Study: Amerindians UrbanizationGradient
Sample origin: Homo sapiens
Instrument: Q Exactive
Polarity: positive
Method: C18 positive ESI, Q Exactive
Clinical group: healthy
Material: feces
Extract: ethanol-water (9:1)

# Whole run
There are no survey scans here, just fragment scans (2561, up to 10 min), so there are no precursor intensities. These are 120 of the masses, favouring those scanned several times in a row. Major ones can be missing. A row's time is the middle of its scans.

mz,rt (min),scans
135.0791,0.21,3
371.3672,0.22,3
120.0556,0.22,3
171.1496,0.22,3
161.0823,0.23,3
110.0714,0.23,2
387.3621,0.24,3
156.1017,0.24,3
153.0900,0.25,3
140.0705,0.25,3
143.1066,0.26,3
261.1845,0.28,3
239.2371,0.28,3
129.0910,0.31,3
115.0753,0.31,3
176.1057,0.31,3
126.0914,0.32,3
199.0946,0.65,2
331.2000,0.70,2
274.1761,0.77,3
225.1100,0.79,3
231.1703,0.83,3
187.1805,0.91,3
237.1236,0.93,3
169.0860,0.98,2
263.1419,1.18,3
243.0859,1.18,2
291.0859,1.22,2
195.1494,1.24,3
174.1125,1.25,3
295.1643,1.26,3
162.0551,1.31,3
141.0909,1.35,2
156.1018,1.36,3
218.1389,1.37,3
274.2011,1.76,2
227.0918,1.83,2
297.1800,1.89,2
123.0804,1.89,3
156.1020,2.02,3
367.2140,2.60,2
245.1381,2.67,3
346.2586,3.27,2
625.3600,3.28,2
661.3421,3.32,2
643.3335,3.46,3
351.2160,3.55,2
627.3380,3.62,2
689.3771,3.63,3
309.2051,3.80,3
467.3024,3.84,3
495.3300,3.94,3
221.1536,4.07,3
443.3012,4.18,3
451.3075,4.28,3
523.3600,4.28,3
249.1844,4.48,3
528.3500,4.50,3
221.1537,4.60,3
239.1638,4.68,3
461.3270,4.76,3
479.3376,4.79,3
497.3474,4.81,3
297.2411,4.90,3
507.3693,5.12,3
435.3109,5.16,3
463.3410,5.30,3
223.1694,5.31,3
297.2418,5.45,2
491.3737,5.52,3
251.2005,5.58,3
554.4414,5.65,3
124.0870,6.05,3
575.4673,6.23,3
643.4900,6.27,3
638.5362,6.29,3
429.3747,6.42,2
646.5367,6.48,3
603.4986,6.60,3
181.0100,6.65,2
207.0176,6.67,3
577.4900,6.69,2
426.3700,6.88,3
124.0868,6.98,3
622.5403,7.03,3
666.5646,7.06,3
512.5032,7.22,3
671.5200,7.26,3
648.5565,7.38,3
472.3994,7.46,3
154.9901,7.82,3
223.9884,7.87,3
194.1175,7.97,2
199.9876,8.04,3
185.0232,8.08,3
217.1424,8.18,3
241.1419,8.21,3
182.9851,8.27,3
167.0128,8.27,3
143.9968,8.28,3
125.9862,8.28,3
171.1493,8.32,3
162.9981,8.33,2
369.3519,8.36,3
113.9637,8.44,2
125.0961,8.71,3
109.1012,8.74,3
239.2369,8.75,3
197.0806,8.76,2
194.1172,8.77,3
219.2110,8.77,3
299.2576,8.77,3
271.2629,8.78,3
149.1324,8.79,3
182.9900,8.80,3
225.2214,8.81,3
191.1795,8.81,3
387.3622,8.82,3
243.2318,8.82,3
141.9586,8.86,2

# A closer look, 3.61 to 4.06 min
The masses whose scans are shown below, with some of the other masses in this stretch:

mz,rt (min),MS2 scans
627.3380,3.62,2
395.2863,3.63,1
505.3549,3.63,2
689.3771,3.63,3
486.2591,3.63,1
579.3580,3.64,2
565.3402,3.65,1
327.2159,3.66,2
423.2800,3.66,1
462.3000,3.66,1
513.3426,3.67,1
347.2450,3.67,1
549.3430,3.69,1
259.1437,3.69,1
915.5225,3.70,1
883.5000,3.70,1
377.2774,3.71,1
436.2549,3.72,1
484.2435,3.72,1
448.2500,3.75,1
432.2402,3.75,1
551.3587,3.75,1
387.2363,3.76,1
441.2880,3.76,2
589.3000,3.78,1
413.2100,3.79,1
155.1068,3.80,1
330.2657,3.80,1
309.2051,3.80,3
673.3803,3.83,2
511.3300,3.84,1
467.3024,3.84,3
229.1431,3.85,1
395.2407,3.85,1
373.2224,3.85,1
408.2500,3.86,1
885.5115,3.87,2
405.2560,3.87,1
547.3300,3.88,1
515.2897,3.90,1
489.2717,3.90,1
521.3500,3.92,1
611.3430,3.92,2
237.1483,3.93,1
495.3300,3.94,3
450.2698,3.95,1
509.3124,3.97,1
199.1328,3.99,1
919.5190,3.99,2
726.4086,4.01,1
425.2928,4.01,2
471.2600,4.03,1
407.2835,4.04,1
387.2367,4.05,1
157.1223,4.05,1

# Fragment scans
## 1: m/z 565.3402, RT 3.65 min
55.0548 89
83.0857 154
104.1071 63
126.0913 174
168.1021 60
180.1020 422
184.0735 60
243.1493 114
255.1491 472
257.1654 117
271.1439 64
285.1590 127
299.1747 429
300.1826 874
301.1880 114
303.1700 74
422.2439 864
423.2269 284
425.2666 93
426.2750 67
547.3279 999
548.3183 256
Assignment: Best ion formula, uncertain: C32H45N4O5+. This ion alone may not settle the call. Estimated probability 0.63.
Peak formulas, by exact mass: 55.0548 C4H7+; 83.0857 C6H11+; 104.1071 C5H14NO+; 126.0913 C7H12NO+; 168.1021 C9H14NO2+; 180.1020 C10H14NO2+; 243.1493 C15H19N2O+; 255.1491 C16H19N2O+; 257.1654 C16H21N2O+; 271.1439 C16H19N2O2+; 285.1590 C17H21N2O2+; 299.1747 C18H23N2O2+; 303.1700 C17H23N2O3+; 422.2439 C25H32N3O3+ (C7H13NO2 lost); 423.2269 C25H31N2O4+ (C7H14N2O lost); 425.2666 C27H37O4+ (C5H8N4O lost); 426.2750 C25H36N3O3+ (C7H9NO2 lost); 547.3279 C32H43N4O4+ (H2O lost)

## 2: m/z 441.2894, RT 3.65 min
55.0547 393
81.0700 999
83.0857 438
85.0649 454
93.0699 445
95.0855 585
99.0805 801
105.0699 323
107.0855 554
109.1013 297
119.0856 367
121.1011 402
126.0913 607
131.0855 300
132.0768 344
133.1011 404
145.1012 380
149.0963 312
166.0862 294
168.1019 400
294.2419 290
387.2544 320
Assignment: Formula candidates: C30H37N2O+, score 0.28. By mass alone: 145.1012 C11H13+, 131.0855 C10H11+, 119.0856 C9H11+, 109.1013 C8H13+, 107.0855 C8H11+, 105.0699 C8H9+, 95.0855 C7H11+, 93.0699 C7H9+, 83.0857 C6H11+, 81.0700 C6H9+, 55.0547 C4H7+.

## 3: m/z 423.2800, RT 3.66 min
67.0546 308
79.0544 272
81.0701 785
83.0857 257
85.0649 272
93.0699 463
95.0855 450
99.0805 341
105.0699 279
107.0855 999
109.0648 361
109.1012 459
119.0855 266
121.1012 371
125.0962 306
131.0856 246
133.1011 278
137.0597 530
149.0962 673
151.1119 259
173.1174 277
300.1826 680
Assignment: By mass alone: 131.0856 C10H11+, 119.0855 C9H11+, 109.1012 C8H13+, 107.0855 C8H11+, 105.0699 C8H9+, 95.0855 C7H11+, 93.0699 C7H9+, 83.0857 C6H11+, 81.0701 C6H9+, 79.0544 C6H7+, 67.0546 C5H7+.

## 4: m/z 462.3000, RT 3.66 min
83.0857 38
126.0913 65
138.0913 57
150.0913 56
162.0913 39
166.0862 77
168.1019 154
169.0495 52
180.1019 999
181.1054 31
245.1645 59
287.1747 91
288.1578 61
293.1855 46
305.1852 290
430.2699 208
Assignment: Best ion formula, uncertain: C21H45NNaO8+. This ion alone may not settle the call. Estimated probability 0.54.
Peak formulas, by exact mass: 126.0913 C7H12NO+; 138.0913 C8H12NO+; 150.0913 C9H12NO+; 166.0862 C9H12NO2+; 168.1019 C9H14NO2+; 169.0495 C8H9O4+; 180.1019 C10H14NO2+

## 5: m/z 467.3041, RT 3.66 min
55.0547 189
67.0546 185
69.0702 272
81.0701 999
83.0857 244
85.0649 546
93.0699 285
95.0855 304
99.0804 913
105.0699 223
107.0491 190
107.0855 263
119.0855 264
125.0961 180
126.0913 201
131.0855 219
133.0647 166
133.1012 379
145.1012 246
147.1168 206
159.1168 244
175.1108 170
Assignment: Best ion formula, uncertain: C26H43O7+. Estimated probability 0.81.
Peak formulas, by exact mass: 55.0547 C4H7+; 67.0546 C5H7+; 69.0702 C5H9+; 81.0701 C6H9+; 83.0857 C6H11+; 85.0649 C5H9O+; 93.0699 C7H9+; 95.0855 C7H11+; 99.0804 C6H11O+; 105.0699 C8H9+; 107.0491 C7H7O+; 107.0855 C8H11+; 119.0855 C9H11+; 125.0961 C8H13O+; 131.0855 C10H11+; 133.0647 C9H9O+; 145.1012 C11H13+; 147.1168 C11H15+; 159.1168 C12H15+; 175.1108 C12H15O+

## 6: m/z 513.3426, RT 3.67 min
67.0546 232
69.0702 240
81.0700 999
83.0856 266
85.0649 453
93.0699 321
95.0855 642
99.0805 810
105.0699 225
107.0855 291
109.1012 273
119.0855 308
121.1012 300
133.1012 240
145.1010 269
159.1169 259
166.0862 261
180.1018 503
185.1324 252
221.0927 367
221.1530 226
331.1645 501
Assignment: Likely formula C28H48O8 ([M+H]+, ion C28H49O8+). Estimated probability 0.75.
Peak formulas, by exact mass: 67.0546 C5H7+; 69.0702 C5H9+; 81.0700 C6H9+; 83.0856 C6H11+; 85.0649 C5H9O+; 93.0699 C7H9+; 95.0855 C7H11+; 99.0805 C6H11O+; 105.0699 C8H9+; 107.0855 C8H11+; 109.1012 C8H13+; 119.0855 C9H11+; 145.1010 C11H13+; 159.1169 C12H15+; 185.1324 C14H17+; 221.1530 C14H21O2+

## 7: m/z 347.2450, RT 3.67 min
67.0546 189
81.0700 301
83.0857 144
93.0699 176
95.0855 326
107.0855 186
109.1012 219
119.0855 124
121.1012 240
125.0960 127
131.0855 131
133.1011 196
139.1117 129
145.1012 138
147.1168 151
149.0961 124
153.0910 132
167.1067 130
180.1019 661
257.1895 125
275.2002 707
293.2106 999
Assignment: Likely formula C18H34O6 ([M+H]+, ion C18H35O6+). Estimated probability 0.98. Likely class: Fatty Acyls.
Peak formulas, by exact mass: 67.0546 C5H7+; 81.0700 C6H9+; 83.0857 C6H11+; 93.0699 C7H9+; 95.0855 C7H11+; 107.0855 C8H11+; 109.1012 C8H13+; 119.0855 C9H11+; 125.0960 C8H13O+; 131.0855 C10H11+; 139.1117 C9H15O+; 145.1012 C11H13+; 147.1168 C11H15+; 149.0961 C10H13O+; 153.0910 C9H13O2+; 167.1067 C10H15O2+; 257.1895 C18H25O+; 275.2002 C18H27O2+; 293.2106 C18H29O3+ (3 H2O lost)

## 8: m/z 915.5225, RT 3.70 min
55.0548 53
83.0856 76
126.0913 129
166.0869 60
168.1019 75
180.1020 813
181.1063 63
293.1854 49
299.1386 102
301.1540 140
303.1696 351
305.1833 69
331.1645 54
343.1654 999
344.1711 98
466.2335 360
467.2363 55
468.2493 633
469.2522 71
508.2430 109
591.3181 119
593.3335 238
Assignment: By mass alone: 83.0856 C6H11+, 55.0548 C4H7+.

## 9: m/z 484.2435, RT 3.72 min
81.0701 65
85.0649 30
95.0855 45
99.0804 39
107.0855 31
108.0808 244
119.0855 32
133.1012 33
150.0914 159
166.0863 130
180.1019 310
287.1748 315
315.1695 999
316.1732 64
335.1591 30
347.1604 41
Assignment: Likely formula C26H33N3O6 ([M+H]+, ion C26H34N3O6+). Estimated probability 0.74.
Peak formulas, by exact mass: 81.0701 C6H9+; 95.0855 C7H11+; 108.0808 C7H10N+; 150.0914 C9H12NO+; 166.0863 C9H12NO2+; 180.1019 C10H14NO2+; 287.1748 C17H23N2O2+ (C9H11NO4 lost); 315.1695 C18H23N2O3+ (C8H11NO3 lost); 347.1604 C18H23N2O5+ (C8H11NO lost)

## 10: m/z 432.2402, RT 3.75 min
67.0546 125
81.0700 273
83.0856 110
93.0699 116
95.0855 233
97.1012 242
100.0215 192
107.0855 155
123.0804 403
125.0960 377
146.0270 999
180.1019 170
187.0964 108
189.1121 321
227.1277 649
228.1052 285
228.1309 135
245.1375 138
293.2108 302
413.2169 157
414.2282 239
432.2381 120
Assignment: Likely formula C21H37NO6S ([M+H]+, ion C21H38NO6S+). A better scan would help confirm this. Estimated probability 0.73.
Peak formulas, by exact mass: 67.0546 C5H7+; 81.0700 C6H9+; 83.0856 C6H11+; 93.0699 C7H9+; 95.0855 C7H11+; 97.1012 C7H13+; 100.0215 C4H6NS+; 107.0855 C8H11+; 123.0804 C8H11O+; 125.0960 C8H13O+; 146.0270 C5H8NO2S+; 180.1019 C10H14NO2+; 187.0964 C9H15O4+; 189.1121 C9H17O4+; 227.1277 C12H19O4+; 228.1052 C11H18NO2S+; 245.1375 C12H21O5+ (C9H17NOS lost); 293.2108 C18H29O3+ (C3H9NO3S lost); 432.2381 C21H38NO6S+ (precursor)

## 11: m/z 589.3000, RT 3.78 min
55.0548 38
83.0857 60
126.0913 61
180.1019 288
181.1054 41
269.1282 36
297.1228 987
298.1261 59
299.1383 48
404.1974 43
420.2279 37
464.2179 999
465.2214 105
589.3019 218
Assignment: Likely formula C33H40N4O6 ([M+H]+, ion C33H41N4O6+). Estimated probability 0.94. Likely class: Tetrapyrroles and derivatives.
Peak formulas, by exact mass: 83.0857 C6H11+; 126.0913 C7H12NO+; 180.1019 C10H14NO2+; 297.1228 C17H17N2O3+; 299.1383 C17H19N2O3+; 404.1974 C24H26N3O3+ (C9H15NO3 lost); 464.2179 C26H30N3O5+ (C7H11NO lost); 589.3019 C33H41N4O6+ (precursor)

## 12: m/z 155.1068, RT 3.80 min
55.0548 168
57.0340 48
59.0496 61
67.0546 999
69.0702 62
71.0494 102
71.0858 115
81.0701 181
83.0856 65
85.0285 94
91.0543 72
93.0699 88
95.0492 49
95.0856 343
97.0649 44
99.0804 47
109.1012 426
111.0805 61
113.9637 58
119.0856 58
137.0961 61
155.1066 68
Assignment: Ion formula C9H15O2+; adduct and structure open. Estimated probability 1.00.
Peak formulas, by exact mass: 55.0548 C4H7+ (C5H8O2 lost); 57.0340 C3H5O+ (C6H10O lost); 59.0496 C3H7O+ (C6H8O lost); 67.0546 C5H7+ (C4H8O2 lost); 69.0702 C5H9+ (C4H6O2 lost); 71.0494 C4H7O+ (C5H8O lost); 71.0858 C5H11+ (C4H4O2 lost); 81.0701 C6H9+ (C3H6O2 lost); 83.0856 C6H11+ (C3H4O2 lost); 85.0285 C4H5O2+ (C5H10 lost); 91.0543 C7H7+; 93.0699 C7H9+ (C2H6O2 lost); 95.0492 C6H7O+ (C3H8O lost); 95.0856 C7H11+ (C2H4O2 lost); 97.0649 C6H9O+ (C3H6O lost); 99.0804 C6H11O+ (C3H4O lost); 109.1012 C8H13+ (CH2O2 lost); 111.0805 C7H11O+ (C2H4O lost); 119.0856 C9H11+ (2 H2O lost); 137.0961 C9H13O+ (H2O lost); 155.1066 C9H15O2+ (precursor)

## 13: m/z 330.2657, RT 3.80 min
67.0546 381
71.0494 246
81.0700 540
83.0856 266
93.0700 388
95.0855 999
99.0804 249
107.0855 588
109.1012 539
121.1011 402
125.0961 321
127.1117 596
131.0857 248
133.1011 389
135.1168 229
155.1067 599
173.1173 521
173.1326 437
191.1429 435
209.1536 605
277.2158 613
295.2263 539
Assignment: Ion formula C18H36NO4+; adduct and structure open. Estimated probability 0.98.
Peak formulas, by exact mass: 67.0546 C5H7+; 71.0494 C4H7O+; 81.0700 C6H9+; 83.0856 C6H11+; 93.0700 C7H9+; 95.0855 C7H11+; 99.0804 C6H11O+; 107.0855 C8H11+; 109.1012 C8H13+; 125.0961 C8H13O+; 127.1117 C8H15O+; 131.0857 C10H11+; 155.1067 C9H15O2+ (C9H21NO2 lost); 173.1173 C9H17O3+ (C9H19NO lost); 173.1326 C13H17+; 277.2158 C18H29O2+ (2 H2O + NH3 lost); 295.2263 C18H31O3+ (H2O + NH3 lost)

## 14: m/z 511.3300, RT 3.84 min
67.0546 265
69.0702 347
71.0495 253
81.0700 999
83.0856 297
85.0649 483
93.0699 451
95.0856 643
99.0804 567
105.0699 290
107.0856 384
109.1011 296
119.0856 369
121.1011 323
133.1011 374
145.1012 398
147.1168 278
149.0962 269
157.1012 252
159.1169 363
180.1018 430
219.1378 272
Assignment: Best ion formula, uncertain: C28H47O8+. A better scan would help confirm this. Estimated probability 0.67.
Peak formulas, by exact mass: 67.0546 C5H7+; 69.0702 C5H9+; 71.0495 C4H7O+; 81.0700 C6H9+; 83.0856 C6H11+; 85.0649 C5H9O+; 93.0699 C7H9+; 95.0856 C7H11+; 99.0804 C6H11O+; 105.0699 C8H9+; 107.0856 C8H11+; 109.1011 C8H13+; 119.0856 C9H11+; 145.1012 C11H13+; 147.1168 C11H15+; 149.0962 C10H13O+; 157.1012 C12H13+; 159.1169 C12H15+; 219.1378 C14H19O2+

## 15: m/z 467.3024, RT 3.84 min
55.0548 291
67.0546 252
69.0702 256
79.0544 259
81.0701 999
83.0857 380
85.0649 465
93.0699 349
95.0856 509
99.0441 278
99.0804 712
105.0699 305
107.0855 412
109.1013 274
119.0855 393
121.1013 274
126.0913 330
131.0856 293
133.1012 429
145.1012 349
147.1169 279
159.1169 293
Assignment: Best ion formula, uncertain: C26H43O7+. Estimated probability 0.81.
Peak formulas, by exact mass: 55.0548 C4H7+; 67.0546 C5H7+; 69.0702 C5H9+; 79.0544 C6H7+; 81.0701 C6H9+; 83.0857 C6H11+; 85.0649 C5H9O+; 93.0699 C7H9+; 95.0856 C7H11+; 99.0441 C5H7O2+; 99.0804 C6H11O+; 105.0699 C8H9+; 107.0855 C8H11+; 109.1013 C8H13+; 119.0855 C9H11+; 131.0856 C10H11+; 145.1012 C11H13+; 147.1169 C11H15+; 159.1169 C12H15+

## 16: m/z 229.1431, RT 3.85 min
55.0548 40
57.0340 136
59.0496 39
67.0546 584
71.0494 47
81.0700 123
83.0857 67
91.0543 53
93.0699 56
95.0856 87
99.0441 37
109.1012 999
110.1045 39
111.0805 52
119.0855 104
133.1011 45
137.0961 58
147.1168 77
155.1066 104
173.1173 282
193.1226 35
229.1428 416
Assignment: Ion formula C12H21O4+; adduct and structure open. Estimated probability 1.00.
Peak formulas, by exact mass: 57.0340 C3H5O+ (C9H16O3 lost); 67.0546 C5H7+ (C7H14O4 lost); 71.0494 C4H7O+ (C8H14O3 lost); 81.0700 C6H9+ (C6H12O4 lost); 83.0857 C6H11+ (C6H10O4 lost); 91.0543 C7H7+; 93.0699 C7H9+ (C5H12O4 lost); 95.0856 C7H11+ (C5H10O4 lost); 109.1012 C8H13+ (C4H8O4 lost); 111.0805 C7H11O+ (C5H10O3 lost); 119.0855 C9H11+; 137.0961 C9H13O+ (C3H8O3 lost); 147.1168 C11H15+; 155.1066 C9H15O2+ (C3H6O2 lost); 173.1173 C9H17O3+ (C3H4O lost); 229.1428 C12H21O4+ (precursor)

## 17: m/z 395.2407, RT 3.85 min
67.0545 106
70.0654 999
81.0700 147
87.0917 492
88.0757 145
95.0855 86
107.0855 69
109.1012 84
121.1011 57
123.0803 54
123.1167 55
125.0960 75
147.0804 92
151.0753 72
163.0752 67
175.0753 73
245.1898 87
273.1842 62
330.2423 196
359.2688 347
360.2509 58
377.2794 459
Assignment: By mass alone: 123.1167 C9H15+, 109.1012 C8H13+, 107.0855 C8H11+, 95.0855 C7H11+, 88.0757 C4H10NO+, 87.0917 C4H11N2+, 81.0700 C6H9+, 70.0654 C4H8N+, 67.0545 C5H7+.

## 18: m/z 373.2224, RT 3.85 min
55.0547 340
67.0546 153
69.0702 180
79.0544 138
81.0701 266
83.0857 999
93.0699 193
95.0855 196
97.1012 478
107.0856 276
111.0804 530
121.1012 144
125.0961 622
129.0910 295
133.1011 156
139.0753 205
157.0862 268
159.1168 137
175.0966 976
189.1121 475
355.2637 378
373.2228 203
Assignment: Best ion formula, uncertain: C19H33O7+. A better scan would help confirm this. Estimated probability 0.79.
Peak formulas, by exact mass: 55.0547 C4H7+; 67.0546 C5H7+; 69.0702 C5H9+; 79.0544 C6H7+; 81.0701 C6H9+; 83.0857 C6H11+; 93.0699 C7H9+; 95.0855 C7H11+; 97.1012 C7H13+; 107.0856 C8H11+; 111.0804 C7H11O+; 125.0961 C8H13O+; 129.0910 C7H13O2+; 139.0753 C8H11O2+; 157.0862 C8H13O3+; 159.1168 C12H15+; 175.0966 C8H15O4+ (C11H18O3 lost); 189.1121 C9H17O4+ (C10H16O3 lost); 373.2228 C19H33O7+ (precursor)

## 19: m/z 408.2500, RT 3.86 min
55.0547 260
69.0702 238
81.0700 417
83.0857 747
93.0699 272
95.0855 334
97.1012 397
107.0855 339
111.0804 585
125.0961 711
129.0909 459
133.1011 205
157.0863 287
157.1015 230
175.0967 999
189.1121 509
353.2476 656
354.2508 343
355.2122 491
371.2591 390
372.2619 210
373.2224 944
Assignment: By mass alone: 157.1015 C12H13+, 157.0863 C8H13O3+, 107.0855 C8H11+, 97.1012 C7H13+, 95.0855 C7H11+, 93.0699 C7H9+, 83.0857 C6H11+, 81.0700 C6H9+, 69.0702 C5H9+, 55.0547 C4H7+.

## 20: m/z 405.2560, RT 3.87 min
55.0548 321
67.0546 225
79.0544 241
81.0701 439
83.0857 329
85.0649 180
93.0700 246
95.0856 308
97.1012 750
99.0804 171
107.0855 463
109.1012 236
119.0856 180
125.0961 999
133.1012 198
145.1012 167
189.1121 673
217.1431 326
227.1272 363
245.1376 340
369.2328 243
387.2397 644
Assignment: By mass alone: 145.1012 C11H13+, 119.0856 C9H11+, 109.1012 C8H13+, 107.0855 C8H11+, 97.1012 C7H13+, 95.0856 C7H11+, 93.0700 C7H9+, 83.0857 C6H11+, 81.0701 C6H9+, 79.0544 C6H7+, 67.0546 C5H7+, 55.0548 C4H7+.

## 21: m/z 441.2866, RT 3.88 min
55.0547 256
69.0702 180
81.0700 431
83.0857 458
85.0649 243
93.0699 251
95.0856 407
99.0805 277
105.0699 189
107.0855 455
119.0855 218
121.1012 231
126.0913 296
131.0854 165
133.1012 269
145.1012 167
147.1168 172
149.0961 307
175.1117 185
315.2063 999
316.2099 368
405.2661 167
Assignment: Best ion formula, uncertain: C24H41O7+. This ion alone may not settle the call. Estimated probability 0.53.
Peak formulas, by exact mass: 55.0547 C4H7+; 69.0702 C5H9+; 81.0700 C6H9+; 83.0857 C6H11+; 85.0649 C5H9O+; 93.0699 C7H9+; 95.0856 C7H11+; 99.0805 C6H11O+; 105.0699 C8H9+; 107.0855 C8H11+; 119.0855 C9H11+; 131.0854 C10H11+; 145.1012 C11H13+; 147.1168 C11H15+; 149.0961 C10H13O+; 175.1117 C12H15O+; 405.2661 C24H37O5+ (2 H2O lost)

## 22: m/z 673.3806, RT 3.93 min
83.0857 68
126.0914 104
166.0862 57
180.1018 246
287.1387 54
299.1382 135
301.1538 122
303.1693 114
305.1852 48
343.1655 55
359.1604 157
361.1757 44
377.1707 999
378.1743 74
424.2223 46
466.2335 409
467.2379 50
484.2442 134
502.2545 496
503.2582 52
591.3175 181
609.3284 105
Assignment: Best ion formula, uncertain: C35H53N4O9+. Estimated probability 0.53.
Peak formulas, by exact mass: 83.0857 C6H11+; 126.0914 C7H12NO+; 166.0862 C9H12NO2+; 180.1018 C10H14NO2+; 287.1387 C16H19N2O3+; 299.1382 C17H19N2O3+; 301.1538 C17H21N2O3+; 303.1693 C17H23N2O3+; 305.1852 C17H25N2O3+; 343.1655 C19H23N2O4+; 359.1604 C19H23N2O5+; 361.1757 C19H25N2O5+; 377.1707 C19H25N2O6+; 424.2223 C24H30N3O4+; 466.2335 C26H32N3O5+; 484.2442 C26H34N3O6+ (C9H19NO3 lost); 502.2545 C26H36N3O7+ (C9H17NO2 lost); 591.3175 C33H43N4O6+; 609.3284 C33H45N4O7+

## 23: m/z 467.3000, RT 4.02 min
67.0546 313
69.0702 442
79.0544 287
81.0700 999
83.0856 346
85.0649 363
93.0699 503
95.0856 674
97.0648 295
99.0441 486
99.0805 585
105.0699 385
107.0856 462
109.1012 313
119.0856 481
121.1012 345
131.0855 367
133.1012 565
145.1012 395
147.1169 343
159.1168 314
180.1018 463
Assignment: Best ion formula, uncertain: C26H43O7+. Estimated probability 0.81.
Peak formulas, by exact mass: 67.0546 C5H7+; 69.0702 C5H9+; 79.0544 C6H7+; 81.0700 C6H9+; 83.0856 C6H11+; 85.0649 C5H9O+; 93.0699 C7H9+; 95.0856 C7H11+; 97.0648 C6H9O+; 99.0441 C5H7O2+; 99.0805 C6H11O+; 105.0699 C8H9+; 107.0856 C8H11+; 109.1012 C8H13+; 119.0856 C9H11+; 131.0855 C10H11+; 145.1012 C11H13+; 147.1169 C11H15+; 159.1168 C12H15+

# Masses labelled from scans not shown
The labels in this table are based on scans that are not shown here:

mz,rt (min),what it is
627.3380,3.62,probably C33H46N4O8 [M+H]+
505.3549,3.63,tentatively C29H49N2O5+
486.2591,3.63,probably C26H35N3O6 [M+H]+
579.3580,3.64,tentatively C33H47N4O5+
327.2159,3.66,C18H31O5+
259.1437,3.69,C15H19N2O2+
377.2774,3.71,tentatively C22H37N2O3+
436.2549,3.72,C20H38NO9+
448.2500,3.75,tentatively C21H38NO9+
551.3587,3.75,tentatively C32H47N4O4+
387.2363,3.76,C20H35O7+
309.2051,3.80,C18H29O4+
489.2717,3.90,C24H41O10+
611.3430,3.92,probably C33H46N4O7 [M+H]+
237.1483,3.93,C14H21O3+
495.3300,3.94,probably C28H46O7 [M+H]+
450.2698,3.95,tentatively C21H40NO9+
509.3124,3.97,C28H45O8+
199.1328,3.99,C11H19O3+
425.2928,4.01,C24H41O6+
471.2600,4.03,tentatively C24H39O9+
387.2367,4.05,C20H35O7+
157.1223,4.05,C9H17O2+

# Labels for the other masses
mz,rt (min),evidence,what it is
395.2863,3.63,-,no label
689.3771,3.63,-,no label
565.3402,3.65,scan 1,tentatively C32H45N4O5+
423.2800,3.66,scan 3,no label
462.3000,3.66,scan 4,tentatively C21H45NNaO8+
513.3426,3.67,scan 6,probably C28H48O8 [M+H]+
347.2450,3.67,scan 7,probably C18H34O6 [M+H]+
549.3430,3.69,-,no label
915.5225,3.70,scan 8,no label
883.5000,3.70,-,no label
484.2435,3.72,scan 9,probably C26H33N3O6 [M+H]+
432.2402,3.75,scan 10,probably C21H37NO6S [M+H]+
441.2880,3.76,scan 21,tentatively C24H41O7+
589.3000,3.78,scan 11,probably C33H40N4O6 [M+H]+
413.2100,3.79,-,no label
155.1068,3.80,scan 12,C9H15O2+
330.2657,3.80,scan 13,C18H36NO4+
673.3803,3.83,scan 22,tentatively C35H53N4O9+
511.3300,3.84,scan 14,tentatively C28H47O8+
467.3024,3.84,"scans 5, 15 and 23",tentatively C26H43O7+
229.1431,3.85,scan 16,C12H21O4+
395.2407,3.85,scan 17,no label
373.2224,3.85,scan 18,tentatively C19H33O7+
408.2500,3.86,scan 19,no label
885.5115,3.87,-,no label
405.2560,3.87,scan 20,no label
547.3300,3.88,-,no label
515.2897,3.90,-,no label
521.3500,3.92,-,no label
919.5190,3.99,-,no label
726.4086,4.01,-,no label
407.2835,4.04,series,"likely a PEG-type polymer or detergent, in a series with steps of C2H4O"